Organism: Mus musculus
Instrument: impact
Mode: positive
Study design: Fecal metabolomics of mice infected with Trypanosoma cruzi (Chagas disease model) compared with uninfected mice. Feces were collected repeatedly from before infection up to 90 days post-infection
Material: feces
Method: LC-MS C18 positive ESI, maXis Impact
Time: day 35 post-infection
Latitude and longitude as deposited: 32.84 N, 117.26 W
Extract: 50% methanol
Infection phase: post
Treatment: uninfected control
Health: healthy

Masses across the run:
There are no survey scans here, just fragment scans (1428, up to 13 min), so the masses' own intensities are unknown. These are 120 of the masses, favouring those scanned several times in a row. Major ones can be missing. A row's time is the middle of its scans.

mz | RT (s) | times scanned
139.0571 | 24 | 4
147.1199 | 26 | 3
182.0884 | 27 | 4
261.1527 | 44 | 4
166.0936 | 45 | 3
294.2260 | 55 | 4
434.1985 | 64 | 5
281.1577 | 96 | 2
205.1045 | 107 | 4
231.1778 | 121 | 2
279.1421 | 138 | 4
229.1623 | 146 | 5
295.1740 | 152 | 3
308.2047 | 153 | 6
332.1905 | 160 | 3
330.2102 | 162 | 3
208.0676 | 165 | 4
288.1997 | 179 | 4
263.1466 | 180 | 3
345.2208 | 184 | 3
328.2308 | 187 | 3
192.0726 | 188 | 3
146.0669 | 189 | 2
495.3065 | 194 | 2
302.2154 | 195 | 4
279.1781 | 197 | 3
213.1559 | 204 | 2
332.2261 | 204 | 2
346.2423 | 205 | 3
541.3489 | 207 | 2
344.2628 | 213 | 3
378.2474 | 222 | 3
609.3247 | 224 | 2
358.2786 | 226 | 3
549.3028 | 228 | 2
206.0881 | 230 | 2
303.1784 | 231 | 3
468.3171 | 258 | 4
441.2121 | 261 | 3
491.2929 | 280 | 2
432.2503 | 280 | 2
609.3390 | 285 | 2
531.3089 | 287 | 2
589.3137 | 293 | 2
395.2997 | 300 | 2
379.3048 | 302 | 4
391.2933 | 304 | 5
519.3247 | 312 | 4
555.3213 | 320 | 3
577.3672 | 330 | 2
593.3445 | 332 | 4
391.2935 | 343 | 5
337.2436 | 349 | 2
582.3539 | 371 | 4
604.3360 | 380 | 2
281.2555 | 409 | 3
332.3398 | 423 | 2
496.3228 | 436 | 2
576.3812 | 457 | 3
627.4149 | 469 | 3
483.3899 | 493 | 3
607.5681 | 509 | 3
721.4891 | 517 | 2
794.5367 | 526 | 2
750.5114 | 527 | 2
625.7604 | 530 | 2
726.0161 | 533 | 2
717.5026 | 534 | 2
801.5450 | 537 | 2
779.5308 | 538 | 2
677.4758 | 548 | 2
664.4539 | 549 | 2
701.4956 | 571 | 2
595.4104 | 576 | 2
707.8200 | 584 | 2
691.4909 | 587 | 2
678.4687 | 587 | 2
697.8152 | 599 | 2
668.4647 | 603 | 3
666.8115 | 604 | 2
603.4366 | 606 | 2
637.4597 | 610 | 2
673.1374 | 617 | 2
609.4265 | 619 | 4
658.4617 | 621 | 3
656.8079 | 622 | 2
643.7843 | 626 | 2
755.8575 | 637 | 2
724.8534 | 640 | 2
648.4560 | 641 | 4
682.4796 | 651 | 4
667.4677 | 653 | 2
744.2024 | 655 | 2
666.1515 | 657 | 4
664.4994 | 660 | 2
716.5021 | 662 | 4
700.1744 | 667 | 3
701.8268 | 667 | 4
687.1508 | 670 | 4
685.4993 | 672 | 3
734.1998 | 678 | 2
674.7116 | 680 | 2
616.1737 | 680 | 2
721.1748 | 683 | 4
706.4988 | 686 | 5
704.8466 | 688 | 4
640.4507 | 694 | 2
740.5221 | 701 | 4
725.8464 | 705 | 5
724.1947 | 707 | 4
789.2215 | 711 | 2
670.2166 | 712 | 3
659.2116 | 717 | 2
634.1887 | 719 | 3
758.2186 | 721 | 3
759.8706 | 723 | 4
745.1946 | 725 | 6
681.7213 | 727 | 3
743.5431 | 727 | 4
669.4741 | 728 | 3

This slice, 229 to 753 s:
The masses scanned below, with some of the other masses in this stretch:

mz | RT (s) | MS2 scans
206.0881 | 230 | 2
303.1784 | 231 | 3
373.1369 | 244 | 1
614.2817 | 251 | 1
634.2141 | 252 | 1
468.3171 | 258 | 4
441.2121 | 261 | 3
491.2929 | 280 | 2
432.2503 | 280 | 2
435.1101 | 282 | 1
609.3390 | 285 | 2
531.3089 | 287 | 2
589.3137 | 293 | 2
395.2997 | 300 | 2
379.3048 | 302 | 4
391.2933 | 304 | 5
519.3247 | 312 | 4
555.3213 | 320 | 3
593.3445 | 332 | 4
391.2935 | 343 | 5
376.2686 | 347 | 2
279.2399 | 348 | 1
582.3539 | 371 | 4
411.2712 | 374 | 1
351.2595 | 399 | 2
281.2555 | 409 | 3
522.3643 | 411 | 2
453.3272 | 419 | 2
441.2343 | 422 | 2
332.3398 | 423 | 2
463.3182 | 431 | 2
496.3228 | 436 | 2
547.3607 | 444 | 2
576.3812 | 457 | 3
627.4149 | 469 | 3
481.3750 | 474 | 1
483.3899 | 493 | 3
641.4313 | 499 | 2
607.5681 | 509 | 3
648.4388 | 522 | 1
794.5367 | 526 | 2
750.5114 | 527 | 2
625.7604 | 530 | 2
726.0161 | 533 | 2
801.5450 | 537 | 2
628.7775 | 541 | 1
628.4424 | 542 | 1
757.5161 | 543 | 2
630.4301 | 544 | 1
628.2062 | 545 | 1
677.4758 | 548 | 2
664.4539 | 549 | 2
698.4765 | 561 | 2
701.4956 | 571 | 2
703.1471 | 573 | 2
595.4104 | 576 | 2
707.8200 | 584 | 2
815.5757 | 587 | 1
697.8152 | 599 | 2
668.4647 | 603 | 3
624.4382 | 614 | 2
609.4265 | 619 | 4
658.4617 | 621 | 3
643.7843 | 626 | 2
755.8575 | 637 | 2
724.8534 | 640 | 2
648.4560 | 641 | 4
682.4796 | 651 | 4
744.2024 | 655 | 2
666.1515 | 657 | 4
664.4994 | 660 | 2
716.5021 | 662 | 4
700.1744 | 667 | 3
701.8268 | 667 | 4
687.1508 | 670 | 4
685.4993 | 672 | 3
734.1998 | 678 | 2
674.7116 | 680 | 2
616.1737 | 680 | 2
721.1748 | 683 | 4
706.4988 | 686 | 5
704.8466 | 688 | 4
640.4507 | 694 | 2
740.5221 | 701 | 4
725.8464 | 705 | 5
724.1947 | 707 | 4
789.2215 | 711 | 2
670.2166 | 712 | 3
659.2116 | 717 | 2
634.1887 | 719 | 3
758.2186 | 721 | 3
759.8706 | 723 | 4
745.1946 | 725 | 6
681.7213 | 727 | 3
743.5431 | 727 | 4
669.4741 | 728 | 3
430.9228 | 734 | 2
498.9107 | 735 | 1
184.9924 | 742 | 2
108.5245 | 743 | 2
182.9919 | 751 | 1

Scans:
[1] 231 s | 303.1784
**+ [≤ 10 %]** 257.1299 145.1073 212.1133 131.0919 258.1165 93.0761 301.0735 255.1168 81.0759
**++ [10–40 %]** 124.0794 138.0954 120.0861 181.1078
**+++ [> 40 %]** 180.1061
Ion formula probably C11H23N6O4+. This spectrum alone may not be enough to confirm it. Much of the strong signal is not assigned to this ion.

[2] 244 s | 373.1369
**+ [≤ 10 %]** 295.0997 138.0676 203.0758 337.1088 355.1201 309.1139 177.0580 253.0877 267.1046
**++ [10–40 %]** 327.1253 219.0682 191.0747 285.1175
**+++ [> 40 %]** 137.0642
Likely calcium adduct ion: CaC12H29O10+. Confidence 0.51.

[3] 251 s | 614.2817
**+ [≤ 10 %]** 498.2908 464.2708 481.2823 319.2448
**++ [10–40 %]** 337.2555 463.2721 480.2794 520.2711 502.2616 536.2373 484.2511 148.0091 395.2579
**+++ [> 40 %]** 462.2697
Ion formula probably C33H41N3NaO7+. This ion alone may not settle the call. Confidence 0.65.
Peaks:
- 536.2373: C27H35N3NaO7+ loss of C6H6
- 319.2448: C24H31+

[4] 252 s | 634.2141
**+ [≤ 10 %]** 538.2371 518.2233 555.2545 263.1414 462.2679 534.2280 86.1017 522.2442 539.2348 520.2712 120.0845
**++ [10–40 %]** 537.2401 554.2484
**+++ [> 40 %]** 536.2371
Mass differences fit HPO3 to 554.2484, H3PO4 to 536.2371.

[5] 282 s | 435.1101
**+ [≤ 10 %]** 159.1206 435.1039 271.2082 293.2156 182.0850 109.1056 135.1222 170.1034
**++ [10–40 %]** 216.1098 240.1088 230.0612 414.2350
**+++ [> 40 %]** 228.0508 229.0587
By mass alone: 170.1034 C6H12N5O+.

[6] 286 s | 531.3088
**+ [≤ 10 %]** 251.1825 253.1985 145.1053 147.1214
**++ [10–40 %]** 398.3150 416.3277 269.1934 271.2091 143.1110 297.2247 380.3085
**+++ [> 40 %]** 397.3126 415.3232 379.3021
Ion formula probably C27H48O8P+. This scan alone may not settle the call.

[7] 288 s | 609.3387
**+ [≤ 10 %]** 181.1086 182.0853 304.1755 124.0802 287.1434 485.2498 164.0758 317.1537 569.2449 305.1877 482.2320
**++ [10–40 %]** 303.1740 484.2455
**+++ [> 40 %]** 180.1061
Likely formula C33H44N4O7 ([M+H]+, ion C33H45N4O7+).

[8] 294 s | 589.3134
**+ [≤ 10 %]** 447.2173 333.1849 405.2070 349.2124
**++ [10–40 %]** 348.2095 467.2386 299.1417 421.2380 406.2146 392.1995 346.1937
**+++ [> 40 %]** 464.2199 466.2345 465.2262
Ranked ion formulas (unconfirmed): C31H45N2O9+, score 0.12.

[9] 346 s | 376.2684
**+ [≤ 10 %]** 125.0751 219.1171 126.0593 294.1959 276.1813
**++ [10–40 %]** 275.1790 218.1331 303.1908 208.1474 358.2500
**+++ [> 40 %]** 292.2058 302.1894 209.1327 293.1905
Ranked ion formulas (unconfirmed): C26H34NO+, score 0.16.

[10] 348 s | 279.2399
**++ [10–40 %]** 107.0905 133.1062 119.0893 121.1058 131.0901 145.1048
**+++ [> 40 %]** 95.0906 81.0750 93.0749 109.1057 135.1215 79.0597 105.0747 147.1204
No confident match or formula.

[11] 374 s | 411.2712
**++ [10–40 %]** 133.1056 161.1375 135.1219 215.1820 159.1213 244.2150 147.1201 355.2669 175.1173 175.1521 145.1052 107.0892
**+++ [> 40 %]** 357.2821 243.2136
No annotation.

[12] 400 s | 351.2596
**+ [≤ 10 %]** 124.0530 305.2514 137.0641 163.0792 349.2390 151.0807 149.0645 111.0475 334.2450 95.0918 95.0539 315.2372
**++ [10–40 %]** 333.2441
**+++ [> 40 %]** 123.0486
Ranked ion formulas (unconfirmed): C18H39O4S+, score 0.15.

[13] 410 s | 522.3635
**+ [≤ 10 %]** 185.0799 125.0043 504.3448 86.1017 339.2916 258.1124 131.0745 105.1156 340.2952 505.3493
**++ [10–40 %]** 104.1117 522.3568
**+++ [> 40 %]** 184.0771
The ion is C26H53NO7P+. Confidence 1.00.
Peaks:
- 522.3568: C26H53NO7P+ (precursor)
- 504.3448: C26H51NO6P+ loss of H2O
- 184.0771: C12H10NO+

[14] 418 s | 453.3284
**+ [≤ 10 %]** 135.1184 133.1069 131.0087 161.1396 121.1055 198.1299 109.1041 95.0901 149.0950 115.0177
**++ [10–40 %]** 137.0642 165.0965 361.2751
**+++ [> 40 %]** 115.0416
By mass alone: 161.1396 C6H17N4O+, 135.1184 C10H15+.

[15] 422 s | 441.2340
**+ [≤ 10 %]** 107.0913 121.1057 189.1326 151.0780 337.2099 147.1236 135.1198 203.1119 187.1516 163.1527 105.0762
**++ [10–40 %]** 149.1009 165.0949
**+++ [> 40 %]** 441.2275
By mass alone: 147.1236 C5H15N4O+.

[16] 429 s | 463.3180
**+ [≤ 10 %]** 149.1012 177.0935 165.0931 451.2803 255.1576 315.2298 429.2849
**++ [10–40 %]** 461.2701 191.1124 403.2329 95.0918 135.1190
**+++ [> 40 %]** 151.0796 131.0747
By mass alone: 135.1190 C10H15+.

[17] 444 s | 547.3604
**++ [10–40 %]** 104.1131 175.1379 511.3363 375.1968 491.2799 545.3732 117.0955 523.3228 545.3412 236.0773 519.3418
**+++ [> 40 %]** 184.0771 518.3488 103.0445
Mass differences fit 2 H2O to 511.3363.

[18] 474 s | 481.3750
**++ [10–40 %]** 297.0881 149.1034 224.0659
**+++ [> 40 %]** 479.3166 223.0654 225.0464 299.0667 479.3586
Reads as siloxane background ion. Confidence 0.95.

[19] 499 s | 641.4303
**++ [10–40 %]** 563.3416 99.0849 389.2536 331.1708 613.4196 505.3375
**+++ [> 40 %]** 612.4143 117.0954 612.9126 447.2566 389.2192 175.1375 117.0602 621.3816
Unknown.

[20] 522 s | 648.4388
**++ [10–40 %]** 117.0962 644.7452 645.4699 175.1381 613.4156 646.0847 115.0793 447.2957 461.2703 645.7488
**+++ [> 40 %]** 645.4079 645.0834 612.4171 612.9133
Ion formula probably C33H62NO11+. This spectrum alone may not be enough to confirm it.

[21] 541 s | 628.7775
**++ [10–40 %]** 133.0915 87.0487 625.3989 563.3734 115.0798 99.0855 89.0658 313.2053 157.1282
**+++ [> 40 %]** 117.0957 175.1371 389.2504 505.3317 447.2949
Reads as siloxane background ion. This scan alone may not settle the call. Confidence 0.93.

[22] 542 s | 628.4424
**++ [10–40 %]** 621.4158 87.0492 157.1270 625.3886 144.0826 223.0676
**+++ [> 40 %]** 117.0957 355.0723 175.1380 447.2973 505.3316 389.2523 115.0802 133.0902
Reads as siloxane background ion. This scan alone may not settle the call. Confidence 0.93.

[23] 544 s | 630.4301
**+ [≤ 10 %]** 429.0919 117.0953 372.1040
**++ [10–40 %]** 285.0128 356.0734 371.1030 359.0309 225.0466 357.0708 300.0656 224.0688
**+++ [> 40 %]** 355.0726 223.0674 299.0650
Reads as siloxane background ion. Confidence 0.95.

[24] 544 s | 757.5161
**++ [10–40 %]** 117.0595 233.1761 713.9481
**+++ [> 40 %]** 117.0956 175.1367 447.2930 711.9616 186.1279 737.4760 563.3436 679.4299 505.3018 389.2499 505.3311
Level 4: C47H61FN8 | [M+H]+.
Peaks:
- 563.3436: C41H43N2+ loss of C6H19FN6
- 505.3018: C35H38FN2+
- 447.2930: C28H36FN4+
- 389.2499: C23H29N6+
- 233.1761: C13H21N4+
- 186.1279: C13H16N+

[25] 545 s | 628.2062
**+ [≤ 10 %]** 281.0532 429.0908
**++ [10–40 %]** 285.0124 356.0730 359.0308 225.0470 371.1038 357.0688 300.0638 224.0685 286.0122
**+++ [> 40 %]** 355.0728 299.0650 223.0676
Reads as siloxane background ion. Confidence 0.95.

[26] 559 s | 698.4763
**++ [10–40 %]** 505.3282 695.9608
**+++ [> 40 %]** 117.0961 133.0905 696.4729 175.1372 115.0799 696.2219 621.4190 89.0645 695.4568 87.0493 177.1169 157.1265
Ion formula probably C34H68NO13+. This spectrum alone may not be enough to confirm it.

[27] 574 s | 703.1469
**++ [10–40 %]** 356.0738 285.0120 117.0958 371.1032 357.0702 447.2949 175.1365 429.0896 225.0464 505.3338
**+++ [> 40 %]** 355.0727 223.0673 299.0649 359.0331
Reads as siloxane background ion. Confidence 0.95.

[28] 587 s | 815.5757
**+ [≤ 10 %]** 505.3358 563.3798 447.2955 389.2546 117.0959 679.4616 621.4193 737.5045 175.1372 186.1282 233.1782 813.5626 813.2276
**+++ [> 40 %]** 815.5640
Unassigned.

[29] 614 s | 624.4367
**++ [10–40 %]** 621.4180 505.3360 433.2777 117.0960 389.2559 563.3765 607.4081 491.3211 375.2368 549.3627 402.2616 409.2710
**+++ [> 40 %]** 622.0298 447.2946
Mass differences fit NH3 to 607.4081.

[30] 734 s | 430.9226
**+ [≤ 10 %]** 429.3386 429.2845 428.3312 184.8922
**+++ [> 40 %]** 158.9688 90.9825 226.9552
Reads as inorganic or metal-containing ion. This scan alone may not settle the call. Confidence 0.62.

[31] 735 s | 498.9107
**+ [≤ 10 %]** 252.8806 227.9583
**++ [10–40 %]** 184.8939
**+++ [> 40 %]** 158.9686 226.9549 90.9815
Reads as inorganic or metal-containing ion. Confidence 0.80.

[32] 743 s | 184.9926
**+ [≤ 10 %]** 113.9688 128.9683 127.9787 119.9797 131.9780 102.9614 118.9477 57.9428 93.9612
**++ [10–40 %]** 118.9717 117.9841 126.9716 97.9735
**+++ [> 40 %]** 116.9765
Reads as inorganic or metal-containing ion. Confidence 0.80.

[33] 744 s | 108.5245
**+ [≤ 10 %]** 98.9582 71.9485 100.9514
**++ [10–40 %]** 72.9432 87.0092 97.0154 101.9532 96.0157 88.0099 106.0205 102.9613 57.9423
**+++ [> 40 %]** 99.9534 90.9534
Reads as inorganic or metal-containing ion. Confidence 0.80.

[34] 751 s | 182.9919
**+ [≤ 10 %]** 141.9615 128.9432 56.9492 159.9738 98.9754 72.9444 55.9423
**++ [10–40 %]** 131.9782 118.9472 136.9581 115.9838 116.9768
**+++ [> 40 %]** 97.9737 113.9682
Reads as inorganic or metal-containing ion. Confidence 0.80.

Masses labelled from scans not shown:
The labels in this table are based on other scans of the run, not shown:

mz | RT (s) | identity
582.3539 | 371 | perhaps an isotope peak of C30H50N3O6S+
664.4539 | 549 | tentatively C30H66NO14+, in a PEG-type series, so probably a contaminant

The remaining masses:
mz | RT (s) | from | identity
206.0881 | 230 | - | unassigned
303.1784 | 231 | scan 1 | tentatively C11H23N6O4+ (the spectrum may be mixed)
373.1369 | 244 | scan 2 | probably a calcium adduct ion
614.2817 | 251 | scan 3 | tentatively C33H41N3NaO7+
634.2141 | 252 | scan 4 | unassigned
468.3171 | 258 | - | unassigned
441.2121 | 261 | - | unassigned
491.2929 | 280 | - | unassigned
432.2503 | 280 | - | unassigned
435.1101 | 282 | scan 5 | unassigned
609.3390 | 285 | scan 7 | probably C33H44N4O7 [M+H]+
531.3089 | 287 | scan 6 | tentatively C27H48O8P+
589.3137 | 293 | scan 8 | unassigned
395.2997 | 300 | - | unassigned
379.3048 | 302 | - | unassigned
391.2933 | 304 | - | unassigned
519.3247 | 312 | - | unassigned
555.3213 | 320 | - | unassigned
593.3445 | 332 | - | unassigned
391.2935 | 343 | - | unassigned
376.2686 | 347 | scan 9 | unassigned
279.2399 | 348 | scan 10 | unassigned
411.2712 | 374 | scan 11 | unassigned
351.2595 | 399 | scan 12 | unassigned
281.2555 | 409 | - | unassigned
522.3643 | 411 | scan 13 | C26H53NO7P+
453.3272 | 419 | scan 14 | unassigned
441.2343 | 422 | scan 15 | unassigned
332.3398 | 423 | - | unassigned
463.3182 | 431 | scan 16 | unassigned
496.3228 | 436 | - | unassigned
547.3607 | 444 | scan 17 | unassigned
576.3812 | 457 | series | likely a PEG-type polymer or detergent, one of a series with steps of C2H4O
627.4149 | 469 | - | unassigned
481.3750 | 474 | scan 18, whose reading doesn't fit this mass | unassigned
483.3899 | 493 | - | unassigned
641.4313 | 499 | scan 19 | unassigned
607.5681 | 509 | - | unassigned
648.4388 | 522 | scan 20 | tentatively C33H62NO11+, in a PEG-type series, so probably a contaminant
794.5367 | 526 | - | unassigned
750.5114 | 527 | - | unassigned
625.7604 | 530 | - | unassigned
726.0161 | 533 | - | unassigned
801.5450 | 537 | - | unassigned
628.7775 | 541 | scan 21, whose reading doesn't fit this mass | likely a PEG-type polymer or detergent, one of a series with steps of C2H4O
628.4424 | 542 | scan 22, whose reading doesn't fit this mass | likely a PEG-type polymer or detergent, one of a series with steps of C2H4O
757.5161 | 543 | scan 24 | probably C47H61FN8 [M+H]+
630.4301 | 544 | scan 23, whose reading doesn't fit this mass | unassigned
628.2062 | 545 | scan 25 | probably a siloxane background ion
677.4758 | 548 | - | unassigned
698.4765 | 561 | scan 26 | tentatively C34H68NO13+, in a PEG-type series, so probably a contaminant
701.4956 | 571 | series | likely a PEG-type polymer or detergent, one of a series with steps of C2H4O
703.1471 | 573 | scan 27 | probably a siloxane background ion, in a PEG-type series, so probably a contaminant
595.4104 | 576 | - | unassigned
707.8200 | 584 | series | likely a PEG-type polymer or detergent, one of a series with steps of C2H4O
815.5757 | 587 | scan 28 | unassigned
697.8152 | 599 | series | likely a PEG-type polymer or detergent, one of a series with steps of C2H4O
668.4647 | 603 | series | likely a PEG-type polymer or detergent, one of a series with steps of C2H4O
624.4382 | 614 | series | likely a PEG-type polymer or detergent, one of a series with steps of C2H4O
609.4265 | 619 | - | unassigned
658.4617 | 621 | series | likely a PEG-type polymer or detergent, one of a series with steps of C2H4O
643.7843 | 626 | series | likely a PEG-type polymer or detergent, one of a series with steps of C2H4O
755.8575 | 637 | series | likely a PEG-type polymer or detergent, one of a series with steps of C2H4O
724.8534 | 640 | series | likely a PEG-type polymer or detergent, one of a series with steps of C2H4O
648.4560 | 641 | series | likely a PEG-type polymer or detergent, one of a series with steps of C2H4O
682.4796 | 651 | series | likely a PEG-type polymer or detergent, one of a series with steps of C2H4O
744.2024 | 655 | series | likely a PEG-type polymer or detergent, one of a series with steps of C2H4O
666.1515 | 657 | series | likely a PEG-type polymer or detergent, one of a series with steps of C2H4O
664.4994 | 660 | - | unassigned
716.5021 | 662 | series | likely a PEG-type polymer or detergent, one of a series with steps of C2H4O
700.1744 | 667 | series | likely a PEG-type polymer or detergent, one of a series with steps of C2H4O
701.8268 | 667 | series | likely a PEG-type polymer or detergent, one of a series with steps of C2H4O
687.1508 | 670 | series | likely a PEG-type polymer or detergent, one of a series with steps of C2H4O
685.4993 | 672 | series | likely a PEG-type polymer or detergent, one of a series with steps of C2H4O
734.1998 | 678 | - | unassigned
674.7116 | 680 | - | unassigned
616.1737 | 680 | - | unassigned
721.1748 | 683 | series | likely a PEG-type polymer or detergent, one of a series with steps of C2H4O
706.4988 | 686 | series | likely a PEG-type polymer or detergent, one of a series with steps of C2H4O
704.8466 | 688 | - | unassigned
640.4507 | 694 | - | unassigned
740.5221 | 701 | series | likely a PEG-type polymer or detergent, one of a series with steps of C2H4O
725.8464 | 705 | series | likely a PEG-type polymer or detergent, one of a series with steps of C2H4O
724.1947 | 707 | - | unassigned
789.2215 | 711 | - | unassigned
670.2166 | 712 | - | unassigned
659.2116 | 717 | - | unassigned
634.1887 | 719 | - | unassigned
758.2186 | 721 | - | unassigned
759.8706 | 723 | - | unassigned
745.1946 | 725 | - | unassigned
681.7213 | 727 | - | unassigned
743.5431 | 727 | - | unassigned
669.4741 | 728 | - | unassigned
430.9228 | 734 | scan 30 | probably an inorganic or metal-containing ion
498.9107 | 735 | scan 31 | probably an inorganic or metal-containing ion
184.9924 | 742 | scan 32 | probably an inorganic or metal-containing ion
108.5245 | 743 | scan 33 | probably an inorganic or metal-containing ion
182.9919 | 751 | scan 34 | probably an inorganic or metal-containing ion